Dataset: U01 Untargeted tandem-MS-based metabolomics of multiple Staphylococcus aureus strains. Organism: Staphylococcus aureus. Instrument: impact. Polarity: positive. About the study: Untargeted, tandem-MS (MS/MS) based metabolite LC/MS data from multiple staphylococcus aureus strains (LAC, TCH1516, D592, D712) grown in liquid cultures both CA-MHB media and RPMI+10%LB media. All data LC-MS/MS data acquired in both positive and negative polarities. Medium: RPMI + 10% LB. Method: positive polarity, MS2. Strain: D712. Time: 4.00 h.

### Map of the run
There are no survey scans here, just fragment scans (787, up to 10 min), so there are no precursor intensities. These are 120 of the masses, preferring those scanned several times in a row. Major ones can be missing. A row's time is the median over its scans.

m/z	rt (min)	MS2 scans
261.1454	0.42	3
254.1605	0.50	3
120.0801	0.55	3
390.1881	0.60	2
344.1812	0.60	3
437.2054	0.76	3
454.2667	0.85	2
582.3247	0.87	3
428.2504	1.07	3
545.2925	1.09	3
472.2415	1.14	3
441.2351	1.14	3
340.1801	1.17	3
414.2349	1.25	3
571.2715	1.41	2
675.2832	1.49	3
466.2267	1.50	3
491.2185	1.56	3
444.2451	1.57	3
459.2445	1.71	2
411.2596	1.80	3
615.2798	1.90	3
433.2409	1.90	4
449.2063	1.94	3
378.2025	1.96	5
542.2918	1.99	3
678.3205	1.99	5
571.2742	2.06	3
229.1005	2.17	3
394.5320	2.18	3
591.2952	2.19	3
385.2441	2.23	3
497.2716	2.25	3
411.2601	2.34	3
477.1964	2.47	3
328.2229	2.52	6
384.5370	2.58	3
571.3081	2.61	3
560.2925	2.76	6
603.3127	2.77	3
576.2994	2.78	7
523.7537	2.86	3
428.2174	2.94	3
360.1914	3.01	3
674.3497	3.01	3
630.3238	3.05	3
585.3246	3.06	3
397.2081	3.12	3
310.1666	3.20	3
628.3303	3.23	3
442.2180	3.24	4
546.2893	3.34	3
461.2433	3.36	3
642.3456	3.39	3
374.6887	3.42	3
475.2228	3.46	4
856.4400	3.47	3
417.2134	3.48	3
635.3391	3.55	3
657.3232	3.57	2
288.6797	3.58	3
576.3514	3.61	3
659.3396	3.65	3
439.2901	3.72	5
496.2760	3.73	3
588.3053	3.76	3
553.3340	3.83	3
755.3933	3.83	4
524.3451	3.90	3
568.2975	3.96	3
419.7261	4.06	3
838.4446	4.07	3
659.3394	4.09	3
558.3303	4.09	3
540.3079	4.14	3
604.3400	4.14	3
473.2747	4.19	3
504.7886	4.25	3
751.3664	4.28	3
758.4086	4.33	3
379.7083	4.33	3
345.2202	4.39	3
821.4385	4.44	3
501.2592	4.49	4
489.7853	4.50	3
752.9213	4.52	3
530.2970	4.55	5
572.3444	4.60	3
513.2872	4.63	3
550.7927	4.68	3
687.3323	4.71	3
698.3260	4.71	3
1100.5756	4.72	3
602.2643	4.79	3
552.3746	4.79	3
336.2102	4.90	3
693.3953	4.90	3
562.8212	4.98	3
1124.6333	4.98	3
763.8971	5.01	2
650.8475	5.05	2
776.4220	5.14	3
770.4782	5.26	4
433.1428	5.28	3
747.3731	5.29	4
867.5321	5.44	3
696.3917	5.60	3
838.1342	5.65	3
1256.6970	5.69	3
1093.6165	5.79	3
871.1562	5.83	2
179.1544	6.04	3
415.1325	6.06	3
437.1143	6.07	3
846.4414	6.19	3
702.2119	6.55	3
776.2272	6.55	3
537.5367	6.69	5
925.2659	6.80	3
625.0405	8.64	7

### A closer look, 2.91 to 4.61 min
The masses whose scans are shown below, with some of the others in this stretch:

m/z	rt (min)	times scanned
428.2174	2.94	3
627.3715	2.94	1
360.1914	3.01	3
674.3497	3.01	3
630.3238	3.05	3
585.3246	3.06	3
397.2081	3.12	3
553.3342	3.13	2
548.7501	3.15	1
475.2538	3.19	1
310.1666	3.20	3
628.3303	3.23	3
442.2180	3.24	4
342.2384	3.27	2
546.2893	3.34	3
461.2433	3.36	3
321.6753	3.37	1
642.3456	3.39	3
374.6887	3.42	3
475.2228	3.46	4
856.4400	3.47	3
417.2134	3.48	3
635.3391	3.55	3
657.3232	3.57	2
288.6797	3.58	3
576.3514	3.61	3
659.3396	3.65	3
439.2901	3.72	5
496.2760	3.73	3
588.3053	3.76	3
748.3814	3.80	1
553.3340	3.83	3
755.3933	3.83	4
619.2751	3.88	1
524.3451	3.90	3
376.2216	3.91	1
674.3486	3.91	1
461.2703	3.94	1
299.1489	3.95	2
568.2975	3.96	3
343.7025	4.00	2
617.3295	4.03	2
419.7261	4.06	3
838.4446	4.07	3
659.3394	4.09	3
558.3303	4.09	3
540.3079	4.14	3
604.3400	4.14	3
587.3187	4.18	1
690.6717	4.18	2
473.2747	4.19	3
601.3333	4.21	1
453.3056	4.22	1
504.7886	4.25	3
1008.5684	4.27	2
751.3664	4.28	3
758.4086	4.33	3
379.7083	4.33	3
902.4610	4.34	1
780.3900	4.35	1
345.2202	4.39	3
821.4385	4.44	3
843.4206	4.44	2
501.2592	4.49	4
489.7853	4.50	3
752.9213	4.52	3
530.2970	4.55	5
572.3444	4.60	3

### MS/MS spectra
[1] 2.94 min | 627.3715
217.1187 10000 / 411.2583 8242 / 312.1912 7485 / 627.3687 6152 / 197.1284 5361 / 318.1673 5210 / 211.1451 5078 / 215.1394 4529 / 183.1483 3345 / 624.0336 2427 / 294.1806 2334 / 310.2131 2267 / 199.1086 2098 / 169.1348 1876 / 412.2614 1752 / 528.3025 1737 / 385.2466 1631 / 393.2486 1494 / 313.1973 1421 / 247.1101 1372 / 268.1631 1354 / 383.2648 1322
Tentatively CCC(C)C(NC(=O)C1CCCN1C(=O)C(N)C(C)C)C(=O)NC(C(=O)N1CCCC1C(=O)NC(C(=O)O)C(C)O)C(C)O or a related isomer (C29H50N6O9, [M+H]+). (p = 0.52).
Peak formulas, by exact mass:
183.1483 C10H19N2O+
197.1284 C10H17N2O2+
215.1394 C10H19N2O3+
247.1101 C18H15O+
268.1631 C13H22N3O3+
294.1806 C15H24N3O3+
312.1912 C15H26N3O4+
385.2466 C23H33N2O3+
528.3025 C24H42N5O8+ (loss of C5H9NO)
627.3687 C29H51N6O9+ (precursor)
Possible structures for C29H50N6O9 [M+H]+ (probability):
CCC(C)C(NC(=O)C1CCCN1C(=O)C(N)C(C)C)C(=O)NC(C(=O)N1CCCC1C(=O)NC(C(=O)O)C(C)O)C(C)O: 38%
CC(C)CC(NC(=O)C1CCCN1C(=O)C(N)C(C)C)C(=O)NC(C(=O)N1CCCC1C(=O)NC(C(=O)O)C(C)O)C(C)O (in silico): 4%
not listed: 58%

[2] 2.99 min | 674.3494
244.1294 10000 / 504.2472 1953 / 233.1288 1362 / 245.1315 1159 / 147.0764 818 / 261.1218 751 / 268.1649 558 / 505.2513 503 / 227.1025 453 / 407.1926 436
Tentatively CC(N)C(=O)NC(C(=O)N1CCCC1C(=O)NC(Cc1ccc(O)cc1)C(=O)N1CCCC1C(=O)NC(CCC(N)=O)C(=O)O)C(C)C or a related isomer (C32H47N7O9, [M+H]+). (p = 0.51).
Peak formulas, by exact mass:
147.0764 C5H11N2O3+
233.1288 C13H17N2O2+
261.1218 C14H17N2O3+
268.1649 C13H22N3O3+

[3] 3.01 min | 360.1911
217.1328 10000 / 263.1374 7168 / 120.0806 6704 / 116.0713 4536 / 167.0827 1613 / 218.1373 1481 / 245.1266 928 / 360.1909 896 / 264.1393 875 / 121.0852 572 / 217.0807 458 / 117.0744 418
Tentatively Pro-Phe-Pro, O=C(NC(Cc1ccccc1)C(=O)N1CCCC1C(=O)O)C1CCCN1 or a related isomer (C19H25N3O4, [M+H]+). (p = 0.57). Class: Polypeptides.
Peak formulas, by exact mass:
116.0713 C5H10NO2+
120.0806 C8H10N+
217.1328 C13H17N2O+ (loss of C6H9NO3)
245.1266 C14H17N2O2+ (loss of C5H9NO2)
263.1374 C14H19N2O3+ (loss of C5H7NO)
360.1909 C19H26N3O4+ (precursor)

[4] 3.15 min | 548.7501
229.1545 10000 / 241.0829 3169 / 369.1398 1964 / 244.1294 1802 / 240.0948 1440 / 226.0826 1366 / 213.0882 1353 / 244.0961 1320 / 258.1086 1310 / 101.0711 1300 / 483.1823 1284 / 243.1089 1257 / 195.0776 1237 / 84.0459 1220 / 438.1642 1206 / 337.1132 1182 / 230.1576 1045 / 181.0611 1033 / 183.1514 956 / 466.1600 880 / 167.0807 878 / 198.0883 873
By mass alone: 101.0711 C4H9N2O+. No confident formula. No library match.

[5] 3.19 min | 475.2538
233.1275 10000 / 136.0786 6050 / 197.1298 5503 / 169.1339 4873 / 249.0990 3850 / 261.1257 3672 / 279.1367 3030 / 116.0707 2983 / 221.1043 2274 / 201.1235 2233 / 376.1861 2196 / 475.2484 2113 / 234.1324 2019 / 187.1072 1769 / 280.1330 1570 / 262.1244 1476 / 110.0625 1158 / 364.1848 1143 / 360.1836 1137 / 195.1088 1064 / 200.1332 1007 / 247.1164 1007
Ion C24H35N4O6+, likely [M+H]+ of C24H34N4O6; structure open. (p = 0.93). Class: Polypeptides. This scan alone may not settle the call.
Peak formulas, by exact mass:
116.0707 C5H10NO2+
169.1339 C9H17N2O+
187.1072 C8H15N2O3+
195.1088 C5H15N4O4+
197.1298 C15H17+
201.1235 C9H17N2O3+
233.1275 C13H17N2O2+
261.1257 C19H17O+
279.1367 C19H19O2+ (loss of C5H16N4O4)
280.1330 C18H18NO2+ (loss of C6H17N3O4)
364.1848 C18H26N3O5+ (loss of C6H9NO)
376.1861 C19H26N3O5+ (loss of C5H9NO)
475.2484 C24H35N4O6+ (precursor)
Possible structures for C24H34N4O6 [M+H]+ (probability):
CC(C)C(N)C(=O)N1CCCC1C(=O)NC(Cc1ccc(O)cc1)C(=O)N1CCCC1C(=O)O (in silico): 17%
not listed: 83%

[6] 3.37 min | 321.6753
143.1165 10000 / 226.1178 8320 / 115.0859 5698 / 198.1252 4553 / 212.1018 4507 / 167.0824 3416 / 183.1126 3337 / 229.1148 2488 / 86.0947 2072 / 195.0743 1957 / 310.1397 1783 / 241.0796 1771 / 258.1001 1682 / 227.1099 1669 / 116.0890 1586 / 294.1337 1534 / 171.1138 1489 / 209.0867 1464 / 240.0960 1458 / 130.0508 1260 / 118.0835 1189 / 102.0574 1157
By mass alone: 115.0859 C5H11N2O+, 86.0947 C5H12N+. Possible markers: 86.0947 (leucine or isoleucine immonium). No confident formula. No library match.

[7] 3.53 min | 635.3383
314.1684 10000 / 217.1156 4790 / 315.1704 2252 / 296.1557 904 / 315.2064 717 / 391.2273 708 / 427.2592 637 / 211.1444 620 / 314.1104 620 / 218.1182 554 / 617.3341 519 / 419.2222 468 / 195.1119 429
Ion C30H47N6O9+, likely [M+H]+ of C30H46N6O9; structure open. (p = 0.89).
Peak formulas, by exact mass:
195.1119 C10H15N2O2+
211.1444 C11H19N2O2+
296.1557 C9H22N5O6+
314.1684 C14H24N3O5+
Possible structures for C30H46N6O9 [M+H]+ (probability):
CC(C)CC(NC(=O)C1CCCN1C(=O)C1CCC(=O)N1)C(=O)N1CCCC1C(=O)N1CCCC1C(=O)NC(C(=O)O)C(C)O (in silico): 13%
CCC(C)C(NC(=O)C1CCCN1C(=O)C1CCC(=O)N1)C(=O)N1CCCC1C(=O)N1CCCC1C(=O)NC(C(=O)O)C(C)O (in silico): 3%
not listed: 84%

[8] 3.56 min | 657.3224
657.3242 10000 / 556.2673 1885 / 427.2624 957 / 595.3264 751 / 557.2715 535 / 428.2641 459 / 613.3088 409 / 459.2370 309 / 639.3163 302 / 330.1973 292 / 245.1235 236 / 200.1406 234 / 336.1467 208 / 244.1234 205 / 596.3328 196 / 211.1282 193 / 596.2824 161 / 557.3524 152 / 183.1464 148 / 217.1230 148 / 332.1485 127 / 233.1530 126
Elutes with scan 7, and the two masses fit one molecule, C30H46N6O9, as [M+H]+ there and [M+Na]+ here. The ion is then C30H46N6NaO9+.
Peak formulas, by exact mass:
183.1464 C8H20N2NaO+
217.1230 C14H17O2+
233.1530 C15H21O2+
657.3242 C30H46N6NaO9+ (precursor)

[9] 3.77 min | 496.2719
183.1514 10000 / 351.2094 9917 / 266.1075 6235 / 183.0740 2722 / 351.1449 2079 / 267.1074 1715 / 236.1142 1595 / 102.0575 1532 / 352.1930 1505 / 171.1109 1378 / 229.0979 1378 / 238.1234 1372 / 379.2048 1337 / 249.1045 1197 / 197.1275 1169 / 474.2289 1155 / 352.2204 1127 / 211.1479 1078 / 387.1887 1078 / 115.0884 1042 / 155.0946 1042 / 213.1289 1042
Best ion formula, uncertain: C23H38N5O7+. This scan alone may not settle the call. (p = 0.68).
Peak formulas, by exact mass:
197.1275 C10H17N2O2+
211.1479 C16H19+
229.0979 C13H13N2O2+
236.1142 C10H14N5O2+
238.1234 C16H16NO+
266.1075 C7H16N5O6+
267.1074 C11H15N4O4+
351.2094 C15H31N2O7+ (loss of C8H7N3)

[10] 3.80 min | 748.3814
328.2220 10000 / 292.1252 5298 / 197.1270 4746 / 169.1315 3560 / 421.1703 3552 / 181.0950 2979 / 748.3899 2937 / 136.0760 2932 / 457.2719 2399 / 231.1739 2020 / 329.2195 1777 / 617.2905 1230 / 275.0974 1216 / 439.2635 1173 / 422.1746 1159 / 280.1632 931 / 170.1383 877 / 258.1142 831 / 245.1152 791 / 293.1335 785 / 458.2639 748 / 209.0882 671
Tentatively CC(C)CC(NC(=O)C(NC(=O)C1CCCN1C(=O)C(CCC(=O)O)NC(=O)C(CCC(N)=O)NC(=O)C(N)Cc1ccc(O)cc1)C(C)C)C(=O)O or a related isomer (C35H53N7O11, [M+H]+). (p = 0.50). Class: Carboxylic acids and derivatives.
Peak formulas, by exact mass:
136.0760 C8H10NO+
170.1383 C7H16N5+
197.1270 C10H17N2O2+
231.1739 C16H23O+
280.1632 C14H22N3O3+
748.3899 C35H54N7O11+ (precursor)

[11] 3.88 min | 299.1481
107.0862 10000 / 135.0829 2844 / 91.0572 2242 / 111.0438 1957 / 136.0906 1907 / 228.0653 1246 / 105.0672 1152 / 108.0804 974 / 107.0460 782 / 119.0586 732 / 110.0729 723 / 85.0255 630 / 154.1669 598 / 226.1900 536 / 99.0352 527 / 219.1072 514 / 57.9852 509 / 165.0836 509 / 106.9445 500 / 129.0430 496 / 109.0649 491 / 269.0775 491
Ion C15H23O6+, likely [M+H]+ of C15H22O6; structure open. This scan alone may not settle the call. (p = 0.75).
Peak formulas, by exact mass:
107.0862 C8H11+ (loss of C7H12O6)
109.0649 C7H9O+ (loss of C8H14O5)
111.0438 C6H7O2+ (loss of C9H16O4)

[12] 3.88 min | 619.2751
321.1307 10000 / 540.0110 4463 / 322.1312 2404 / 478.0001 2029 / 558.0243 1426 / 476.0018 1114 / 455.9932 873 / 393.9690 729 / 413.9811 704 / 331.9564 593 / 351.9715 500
Appears at about the same time as scan 11, and together they fit one molecule, C15H22O6, as [M+H]+ there and [2M+Na]+ here. The ion is then C30H44NaO12+.

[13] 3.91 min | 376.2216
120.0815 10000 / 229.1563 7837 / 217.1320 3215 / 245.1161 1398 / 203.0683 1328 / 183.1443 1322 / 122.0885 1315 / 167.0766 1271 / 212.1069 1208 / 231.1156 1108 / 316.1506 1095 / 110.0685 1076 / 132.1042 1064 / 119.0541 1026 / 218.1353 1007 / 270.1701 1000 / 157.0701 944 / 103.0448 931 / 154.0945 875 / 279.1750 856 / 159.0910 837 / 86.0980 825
Best ion formula, uncertain: C20H30N3O4+. (p = 0.60).
Peak formulas, by exact mass:
120.0815 C8H10N+
159.0910 C10H11N2+
203.0683 C12H11O3+ (loss of C8H19N3O)
212.1069 C14H14NO+ (loss of C6H16N2O3)
217.1320 C13H17N2O+ (loss of C7H13NO3)
231.1156 C18H15+
245.1161 C15H17O3+ (loss of C5H13N3O)
270.1701 C14H24NO4+ (loss of C6H6N2)
316.1506 C18H22NO4+ (loss of C2H8N2)
Possible structures for C20H29N3O4 [M+H]+ (probability):
CC(C)C(NC(=O)C1CCN(C(=O)C(N)Cc2ccccc2)CC1)C(=O)O: 20%
Phe-Pro-Ile, CCC(C)C(NC(=O)C1CCCN1C(=O)C(N)Cc1ccccc1)C(=O)O: 14%
not listed: 66%

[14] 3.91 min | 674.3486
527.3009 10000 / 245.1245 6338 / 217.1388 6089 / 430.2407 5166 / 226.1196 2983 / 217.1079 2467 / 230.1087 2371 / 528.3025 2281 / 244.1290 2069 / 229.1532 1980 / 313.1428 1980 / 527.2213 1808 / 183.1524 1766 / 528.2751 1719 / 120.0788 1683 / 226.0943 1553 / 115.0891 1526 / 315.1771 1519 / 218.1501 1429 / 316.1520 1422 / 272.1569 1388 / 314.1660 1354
Tentatively CC(C)C(NC(=O)C(CO)NC(=O)C(CCC(N)=O)NC(=O)C1CCCN1C(=O)C1CCCN1C(=O)C(N)Cc1ccccc1)C(=O)O or a related isomer (C32H47N7O9, [M+H]+). (p = 0.67). Class: Polypeptides. This scan alone may not settle the call.
Peak formulas, by exact mass:
120.0788 C8H10N+
217.1079 C11H13N4O+
217.1388 C7H17N6O2+
229.1532 C11H21N2O3+

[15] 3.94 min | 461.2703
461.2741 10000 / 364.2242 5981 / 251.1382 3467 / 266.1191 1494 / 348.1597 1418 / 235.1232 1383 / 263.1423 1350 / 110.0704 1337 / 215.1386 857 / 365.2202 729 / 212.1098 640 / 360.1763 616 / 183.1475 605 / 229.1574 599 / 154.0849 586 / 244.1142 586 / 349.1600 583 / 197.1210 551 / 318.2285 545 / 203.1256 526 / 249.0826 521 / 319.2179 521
Ion C22H38N4NaO5+, likely [M+Na]+ of C22H38N4O5; structure open. This scan alone may not settle the call. (p = 0.79).
Peak formulas, by exact mass:
110.0704 C5H8N3+
154.0849 C8H12NO2+
183.1475 C10H19N2O+
229.1574 C16H21O+
235.1232 C16H15N2+
244.1142 C9H19NNaO5+
249.0826 C10H14N2NaO4+
263.1423 C19H19O+
360.1763 C18H27NNaO5+ (loss of C4H11N3)
461.2741 C22H38N4NaO5+ (precursor)

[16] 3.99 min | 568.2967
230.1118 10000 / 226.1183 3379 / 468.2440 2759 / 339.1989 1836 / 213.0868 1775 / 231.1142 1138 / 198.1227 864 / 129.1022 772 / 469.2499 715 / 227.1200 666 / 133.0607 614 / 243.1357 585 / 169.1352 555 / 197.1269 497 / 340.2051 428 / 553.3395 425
Ion C26H42N5O9+, likely [M+H]+ of C26H41N5O9; structure open. This scan alone may not settle the call. (p = 0.75).
Peak formulas, by exact mass:
129.1022 C6H13N2O+
133.0607 C4H9N2O3+
197.1269 C10H17N2O2+
198.1227 C9H16N3O2+
213.0868 C9H13N2O4+
226.1183 C10H16N3O3+
230.1118 C9H16N3O4+
243.1357 C16H19O2+
468.2440 C21H34N5O7+ (loss of C5H8O2)

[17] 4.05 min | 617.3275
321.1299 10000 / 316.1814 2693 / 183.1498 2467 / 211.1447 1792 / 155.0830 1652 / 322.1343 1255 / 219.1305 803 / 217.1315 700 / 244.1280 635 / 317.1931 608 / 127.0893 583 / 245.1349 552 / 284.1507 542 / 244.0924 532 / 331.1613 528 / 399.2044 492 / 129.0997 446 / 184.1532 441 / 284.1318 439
Ion C30H45N6O8+, likely [M+H]+ of C30H44N6O8; structure open. (p = 0.87). Class: Polypeptides. This scan alone may not settle the call.
Peak formulas, by exact mass:
183.1498 C10H19N2O+
211.1447 C11H19N2O2+
217.1315 C13H17N2O+
244.0924 C9H14N3O5+
244.1280 C10H18N3O4+
245.1349 C8H17N6O3+

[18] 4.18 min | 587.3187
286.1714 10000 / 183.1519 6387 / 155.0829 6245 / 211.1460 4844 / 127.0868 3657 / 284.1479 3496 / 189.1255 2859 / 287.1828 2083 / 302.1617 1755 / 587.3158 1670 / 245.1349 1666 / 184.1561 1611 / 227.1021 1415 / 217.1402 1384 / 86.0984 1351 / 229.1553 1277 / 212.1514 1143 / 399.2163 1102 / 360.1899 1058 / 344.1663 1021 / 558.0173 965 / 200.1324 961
Ion C29H43N6O7+, likely [M+H]+ of C29H42N6O7; structure open. (p = 0.90). Class: Polypeptides. This scan alone may not settle the call.
Peak formulas, by exact mass:
127.0868 C6H11N2O+
189.1255 C13H17O+
211.1460 C16H19+
217.1402 C7H17N6O2+
229.1553 C11H21N2O3+
245.1349 C8H17N6O3+
286.1714 C8H24N5O6+
344.1663 C16H26NO7+
360.1899 C19H26N3O4+
399.2163 C24H31O5+ (loss of C5H12N6O2)
587.3158 C29H43N6O7+ (precursor)

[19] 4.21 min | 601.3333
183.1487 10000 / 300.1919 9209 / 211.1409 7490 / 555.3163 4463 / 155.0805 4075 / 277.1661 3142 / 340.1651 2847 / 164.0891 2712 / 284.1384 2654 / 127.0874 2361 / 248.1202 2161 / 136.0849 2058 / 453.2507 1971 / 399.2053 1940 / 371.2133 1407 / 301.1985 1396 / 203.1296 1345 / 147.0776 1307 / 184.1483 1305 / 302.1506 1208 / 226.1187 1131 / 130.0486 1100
Ion C30H45N6O7+, likely [M+H]+ of C30H44N6O7; structure open. (p = 0.77).
Peak formulas, by exact mass:
130.0486 C5H8NO3+
136.0849 C7H10N3+
155.0805 C7H11N2O2+
183.1487 C10H19N2O+
284.1384 C16H18N3O2+
340.1651 C19H22N3O3+
371.2133 C18H31N2O6+

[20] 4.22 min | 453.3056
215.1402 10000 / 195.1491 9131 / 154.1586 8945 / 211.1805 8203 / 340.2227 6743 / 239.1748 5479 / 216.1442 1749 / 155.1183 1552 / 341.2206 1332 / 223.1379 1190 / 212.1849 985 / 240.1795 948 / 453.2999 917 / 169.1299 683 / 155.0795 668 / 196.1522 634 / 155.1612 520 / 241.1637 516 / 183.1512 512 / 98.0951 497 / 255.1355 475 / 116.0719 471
Ion C23H41N4O5+, likely [M+H]+ of C23H40N4O5; structure open. (p = 0.75).
Peak formulas, by exact mass:
98.0951 C6H12N+
154.1586 C10H20N+
155.0795 C7H11N2O2+
155.1183 C8H15N2O+
195.1491 C11H19N2O+
211.1805 C12H23N2O+
223.1379 C7H19N4O4+
239.1748 C13H23N2O2+
241.1637 C11H21N4O2+
341.2206 C21H29N2O2+
453.2999 C23H41N4O5+ (precursor)

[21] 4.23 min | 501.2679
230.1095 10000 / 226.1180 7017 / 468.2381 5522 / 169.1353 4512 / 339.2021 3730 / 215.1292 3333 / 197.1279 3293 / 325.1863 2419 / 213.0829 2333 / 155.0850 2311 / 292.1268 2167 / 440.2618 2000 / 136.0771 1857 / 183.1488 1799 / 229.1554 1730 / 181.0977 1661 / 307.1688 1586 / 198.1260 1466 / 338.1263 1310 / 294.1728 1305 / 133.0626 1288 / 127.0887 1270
By mass alone: 155.0850 C12H11+. No confident formula. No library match.

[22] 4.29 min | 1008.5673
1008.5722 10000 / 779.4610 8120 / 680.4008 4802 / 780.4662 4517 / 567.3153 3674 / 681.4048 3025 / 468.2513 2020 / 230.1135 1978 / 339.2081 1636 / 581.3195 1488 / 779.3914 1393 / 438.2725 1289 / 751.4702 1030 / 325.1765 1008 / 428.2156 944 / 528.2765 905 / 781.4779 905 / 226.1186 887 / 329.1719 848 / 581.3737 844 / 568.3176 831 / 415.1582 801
Tentatively CCC(C)C(NC(=O)C(CCC(=O)O)NC(=O)C(CC(C)C)NC(=O)C(CCC(N)=O)NC(=O)C1CCCN1C(=O)C(N)C(C)C)C(=O)NC(C(=O)N1CCCC1C(=O)NC(CC(N)=O)C(=O)O)C(C)C or a related isomer (C46H77N11O14, [M+H]+). (p = 0.59).
Peak formulas, by exact mass:
226.1186 C10H16N3O3+
1008.5722 C46H78N11O14+ (precursor)

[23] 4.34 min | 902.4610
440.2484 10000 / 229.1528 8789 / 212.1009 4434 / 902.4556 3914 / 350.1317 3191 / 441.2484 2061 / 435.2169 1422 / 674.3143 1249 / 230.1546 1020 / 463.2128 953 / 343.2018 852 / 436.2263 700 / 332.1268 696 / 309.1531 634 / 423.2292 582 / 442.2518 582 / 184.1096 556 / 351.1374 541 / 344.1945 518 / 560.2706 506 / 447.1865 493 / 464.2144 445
Tentatively CCC(C)C(NC(=O)C1CCCN1C(=O)C(CC(N)=O)NC(=O)C1CCCN1C(=O)C(NC(=O)C(CC(=O)O)NC(=O)C(CO)NC(=O)C(N)Cc1ccccc1)C(C)CC)C(=O)O or a related isomer (C42H63N9O13, [M+H]+). (p = 0.51). Class: Peptidomimetics.
Peak formulas, by exact mass:
184.1096 C13H14N+
902.4556 C42H64N9O13+ (precursor)
Possible structures for C42H63N9O13 [M+H]+ (probability):
CCC(C)C(NC(=O)C1CCCN1C(=O)C(CC(N)=O)NC(=O)C1CCCN1C(=O)C(NC(=O)C(CC(=O)O)NC(=O)C(CO)NC(=O)C(N)Cc1ccccc1)C(C)CC)C(=O)O: 28%
not listed: 72%

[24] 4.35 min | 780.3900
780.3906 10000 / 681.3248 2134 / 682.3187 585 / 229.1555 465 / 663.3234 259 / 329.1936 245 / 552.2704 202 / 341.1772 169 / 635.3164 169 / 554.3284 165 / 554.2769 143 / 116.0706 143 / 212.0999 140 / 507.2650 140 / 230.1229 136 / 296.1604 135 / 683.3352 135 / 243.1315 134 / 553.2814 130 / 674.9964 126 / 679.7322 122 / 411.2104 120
Ion C37H55N7NaO10+, likely [M+Na]+ of C37H55N7O10; structure open. This ion alone may not settle the call. (p = 0.81).
Peak formulas, by exact mass:
116.0706 C5H10NO2+
212.0999 C7H15N3NaO3+
681.3248 C34H45N6O9+
780.3906 C37H55N7NaO10+ (precursor)

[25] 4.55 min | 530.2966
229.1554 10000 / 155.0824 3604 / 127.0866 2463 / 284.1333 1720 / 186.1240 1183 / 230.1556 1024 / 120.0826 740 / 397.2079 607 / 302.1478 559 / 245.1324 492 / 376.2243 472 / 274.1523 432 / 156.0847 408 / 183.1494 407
Ion C27H40N5O6+, likely [M+H]+ of C27H39N5O6; structure open. (p = 0.95). Class: Polypeptides.
Peak formulas, by exact mass:
127.0866 C6H11N2O+
183.1494 C10H19N2O+
245.1324 C19H17+
274.1523 C15H20N3O2+
284.1333 C11H18N5O4+
302.1478 C16H20N3O3+
Possible structures for C27H39N5O6 [M+H]+ (probability):
CCC(C)C(NC(=O)C1CCCN1C(=O)C(Cc1ccccc1)NC(=O)C1CCCN1C(=O)CN)C(=O)O: 49%
CC(C)CC(NC(=O)C1CCCN1C(=O)C(Cc1ccccc1)NC(=O)C1CCCN1C(=O)CN)C(=O)O: 21%
not listed: 30%

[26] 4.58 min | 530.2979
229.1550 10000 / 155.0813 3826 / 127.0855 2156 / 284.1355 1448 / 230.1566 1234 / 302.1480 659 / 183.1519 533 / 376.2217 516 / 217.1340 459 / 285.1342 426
Ion C27H40N5O6+, likely [M+H]+ of C27H39N5O6; structure open. (p = 0.95). Class: Polypeptides.
Peak formulas, by exact mass:
127.0855 C6H11N2O+
155.0813 C7H11N2O2+
217.1340 C13H17N2O+
229.1550 C11H21N2O3+
302.1480 C16H20N3O3+
376.2217 C20H30N3O4+ (loss of C7H10N2O2)
Possible structures for C27H39N5O6 [M+H]+ (probability):
CCC(C)C(NC(=O)C1CCCN1C(=O)C(Cc1ccccc1)NC(=O)C1CCCN1C(=O)CN)C(=O)O: 49%
CC(C)CC(NC(=O)C1CCCN1C(=O)C(Cc1ccccc1)NC(=O)C1CCCN1C(=O)CN)C(=O)O: 21%
not listed: 30%

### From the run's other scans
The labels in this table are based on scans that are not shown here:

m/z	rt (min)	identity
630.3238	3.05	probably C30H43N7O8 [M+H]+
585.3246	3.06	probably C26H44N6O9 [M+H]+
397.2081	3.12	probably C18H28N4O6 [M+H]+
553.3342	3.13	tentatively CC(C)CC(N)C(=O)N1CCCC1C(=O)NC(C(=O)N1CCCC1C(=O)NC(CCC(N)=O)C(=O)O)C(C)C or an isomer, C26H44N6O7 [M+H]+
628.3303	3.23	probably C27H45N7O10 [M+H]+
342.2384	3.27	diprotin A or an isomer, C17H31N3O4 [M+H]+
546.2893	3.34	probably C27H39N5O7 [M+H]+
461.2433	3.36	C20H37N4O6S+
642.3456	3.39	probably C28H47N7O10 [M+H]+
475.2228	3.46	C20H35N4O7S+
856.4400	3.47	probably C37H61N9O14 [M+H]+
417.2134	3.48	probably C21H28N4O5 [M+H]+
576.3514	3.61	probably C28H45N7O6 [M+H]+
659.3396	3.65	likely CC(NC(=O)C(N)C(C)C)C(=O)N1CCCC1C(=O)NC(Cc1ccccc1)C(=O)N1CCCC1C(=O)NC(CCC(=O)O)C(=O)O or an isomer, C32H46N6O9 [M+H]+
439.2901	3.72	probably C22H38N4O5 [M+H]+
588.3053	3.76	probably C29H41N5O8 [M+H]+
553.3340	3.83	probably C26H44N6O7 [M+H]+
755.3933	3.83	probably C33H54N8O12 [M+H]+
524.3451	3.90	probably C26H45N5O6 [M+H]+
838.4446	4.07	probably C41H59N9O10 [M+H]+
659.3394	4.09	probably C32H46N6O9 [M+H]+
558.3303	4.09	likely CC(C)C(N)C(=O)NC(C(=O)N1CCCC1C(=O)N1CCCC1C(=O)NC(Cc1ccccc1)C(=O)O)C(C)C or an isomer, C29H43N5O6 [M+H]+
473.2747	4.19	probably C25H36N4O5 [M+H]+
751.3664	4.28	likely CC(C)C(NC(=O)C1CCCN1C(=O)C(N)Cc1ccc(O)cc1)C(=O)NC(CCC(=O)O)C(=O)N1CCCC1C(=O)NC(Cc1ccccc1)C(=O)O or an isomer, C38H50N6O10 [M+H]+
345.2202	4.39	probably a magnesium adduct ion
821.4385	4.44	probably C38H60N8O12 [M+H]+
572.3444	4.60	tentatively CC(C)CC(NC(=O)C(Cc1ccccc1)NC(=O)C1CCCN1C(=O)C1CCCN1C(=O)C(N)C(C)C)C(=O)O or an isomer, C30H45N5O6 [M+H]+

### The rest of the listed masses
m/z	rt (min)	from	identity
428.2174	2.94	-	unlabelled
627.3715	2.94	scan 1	tentatively CCC(C)C(NC(=O)C1CCCN1C(=O)C(N)C(C)C)C(=O)NC(C(=O)N1CCCC1C(=O)NC(C(=O)O)C(C)O)C(C)O or an isomer, C29H50N6O9 [M+H]+
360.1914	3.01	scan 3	tentatively Pro-Phe-Pro or an isomer, C19H25N3O4 [M+H]+
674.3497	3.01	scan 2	tentatively CC(N)C(=O)NC(C(=O)N1CCCC1C(=O)NC(Cc1ccc(O)cc1)C(=O)N1CCCC1C(=O)NC(CCC(N)=O)C(=O)O)C(C)C or an isomer, C32H47N7O9 [M+H]+
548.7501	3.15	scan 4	unlabelled
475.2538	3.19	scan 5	probably C24H34N4O6 [M+H]+
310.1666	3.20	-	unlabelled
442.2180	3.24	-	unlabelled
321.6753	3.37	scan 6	unlabelled
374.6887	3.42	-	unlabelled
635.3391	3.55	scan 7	probably C30H46N6O9 [M+H]+
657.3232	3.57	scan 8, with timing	probably [M+Na]+ of the molecule that gives 635.3391 (C30H46N6O9)
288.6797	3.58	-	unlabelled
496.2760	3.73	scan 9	tentatively C23H38N5O7+
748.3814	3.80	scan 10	tentatively CC(C)CC(NC(=O)C(NC(=O)C1CCCN1C(=O)C(CCC(=O)O)NC(=O)C(CCC(N)=O)NC(=O)C(N)Cc1ccc(O)cc1)C(C)C)C(=O)O or an isomer, C35H53N7O11 [M+H]+
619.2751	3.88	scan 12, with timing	probably [2M+Na]+ of the molecule that gives 299.1489 (C15H22O6)
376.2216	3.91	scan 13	tentatively C20H30N3O4+
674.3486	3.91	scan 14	tentatively CC(C)C(NC(=O)C(CO)NC(=O)C(CCC(N)=O)NC(=O)C1CCCN1C(=O)C1CCCN1C(=O)C(N)Cc1ccccc1)C(=O)O or an isomer, C32H47N7O9 [M+H]+
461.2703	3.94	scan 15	probably C22H38N4O5 [M+Na]+
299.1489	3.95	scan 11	probably C15H22O6 [M+H]+
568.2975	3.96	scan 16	probably C26H41N5O9 [M+H]+
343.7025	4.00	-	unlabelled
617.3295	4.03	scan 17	probably C30H44N6O8 [M+H]+
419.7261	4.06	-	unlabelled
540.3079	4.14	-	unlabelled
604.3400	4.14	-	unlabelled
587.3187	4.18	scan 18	probably C29H42N6O7 [M+H]+
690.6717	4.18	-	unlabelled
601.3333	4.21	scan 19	probably C30H44N6O7 [M+H]+
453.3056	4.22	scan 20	probably C23H40N4O5 [M+H]+
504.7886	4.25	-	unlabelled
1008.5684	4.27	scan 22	tentatively CCC(C)C(NC(=O)C(CCC(=O)O)NC(=O)C(CC(C)C)NC(=O)C(CCC(N)=O)NC(=O)C1CCCN1C(=O)C(N)C(C)C)C(=O)NC(C(=O)N1CCCC1C(=O)NC(CC(N)=O)C(=O)O)C(C)C or an isomer, C46H77N11O14 [M+H]+
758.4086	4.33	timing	probably [M+H]+ of the molecule that gives 780.3900 (C37H55N7O10)
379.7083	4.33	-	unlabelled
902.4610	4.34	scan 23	tentatively CCC(C)C(NC(=O)C1CCCN1C(=O)C(CC(N)=O)NC(=O)C1CCCN1C(=O)C(NC(=O)C(CC(=O)O)NC(=O)C(CO)NC(=O)C(N)Cc1ccccc1)C(C)CC)C(=O)O or an isomer, C42H63N9O13 [M+H]+
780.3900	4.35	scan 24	probably C37H55N7O10 [M+Na]+
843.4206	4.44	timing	probably [M+Na]+ of the molecule that gives 821.4385 (C38H60N8O12)
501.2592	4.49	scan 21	unlabelled
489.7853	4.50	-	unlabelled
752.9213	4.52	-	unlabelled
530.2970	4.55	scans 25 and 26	probably C27H39N5O6 [M+H]+

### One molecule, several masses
- At 3.55 min, 2 masses probably come from one molecule, C30H46N6O9: 635.3391 [M+H]+ and 657.3232 [M+Na]+.
- At 3.95 min, 2 masses probably come from one molecule, C15H22O6: 299.1489 [M+H]+ and 619.2751 [2M+Na]+.
- At 4.35 min, 2 masses probably come from one molecule, C37H55N7O10: 780.3900 [M+Na]+ and 758.4086 [M+H]+.
- At 4.44 min, 2 masses probably come from one molecule, C38H60N8O12: 821.4385 [M+H]+ and 843.4206 [M+Na]+.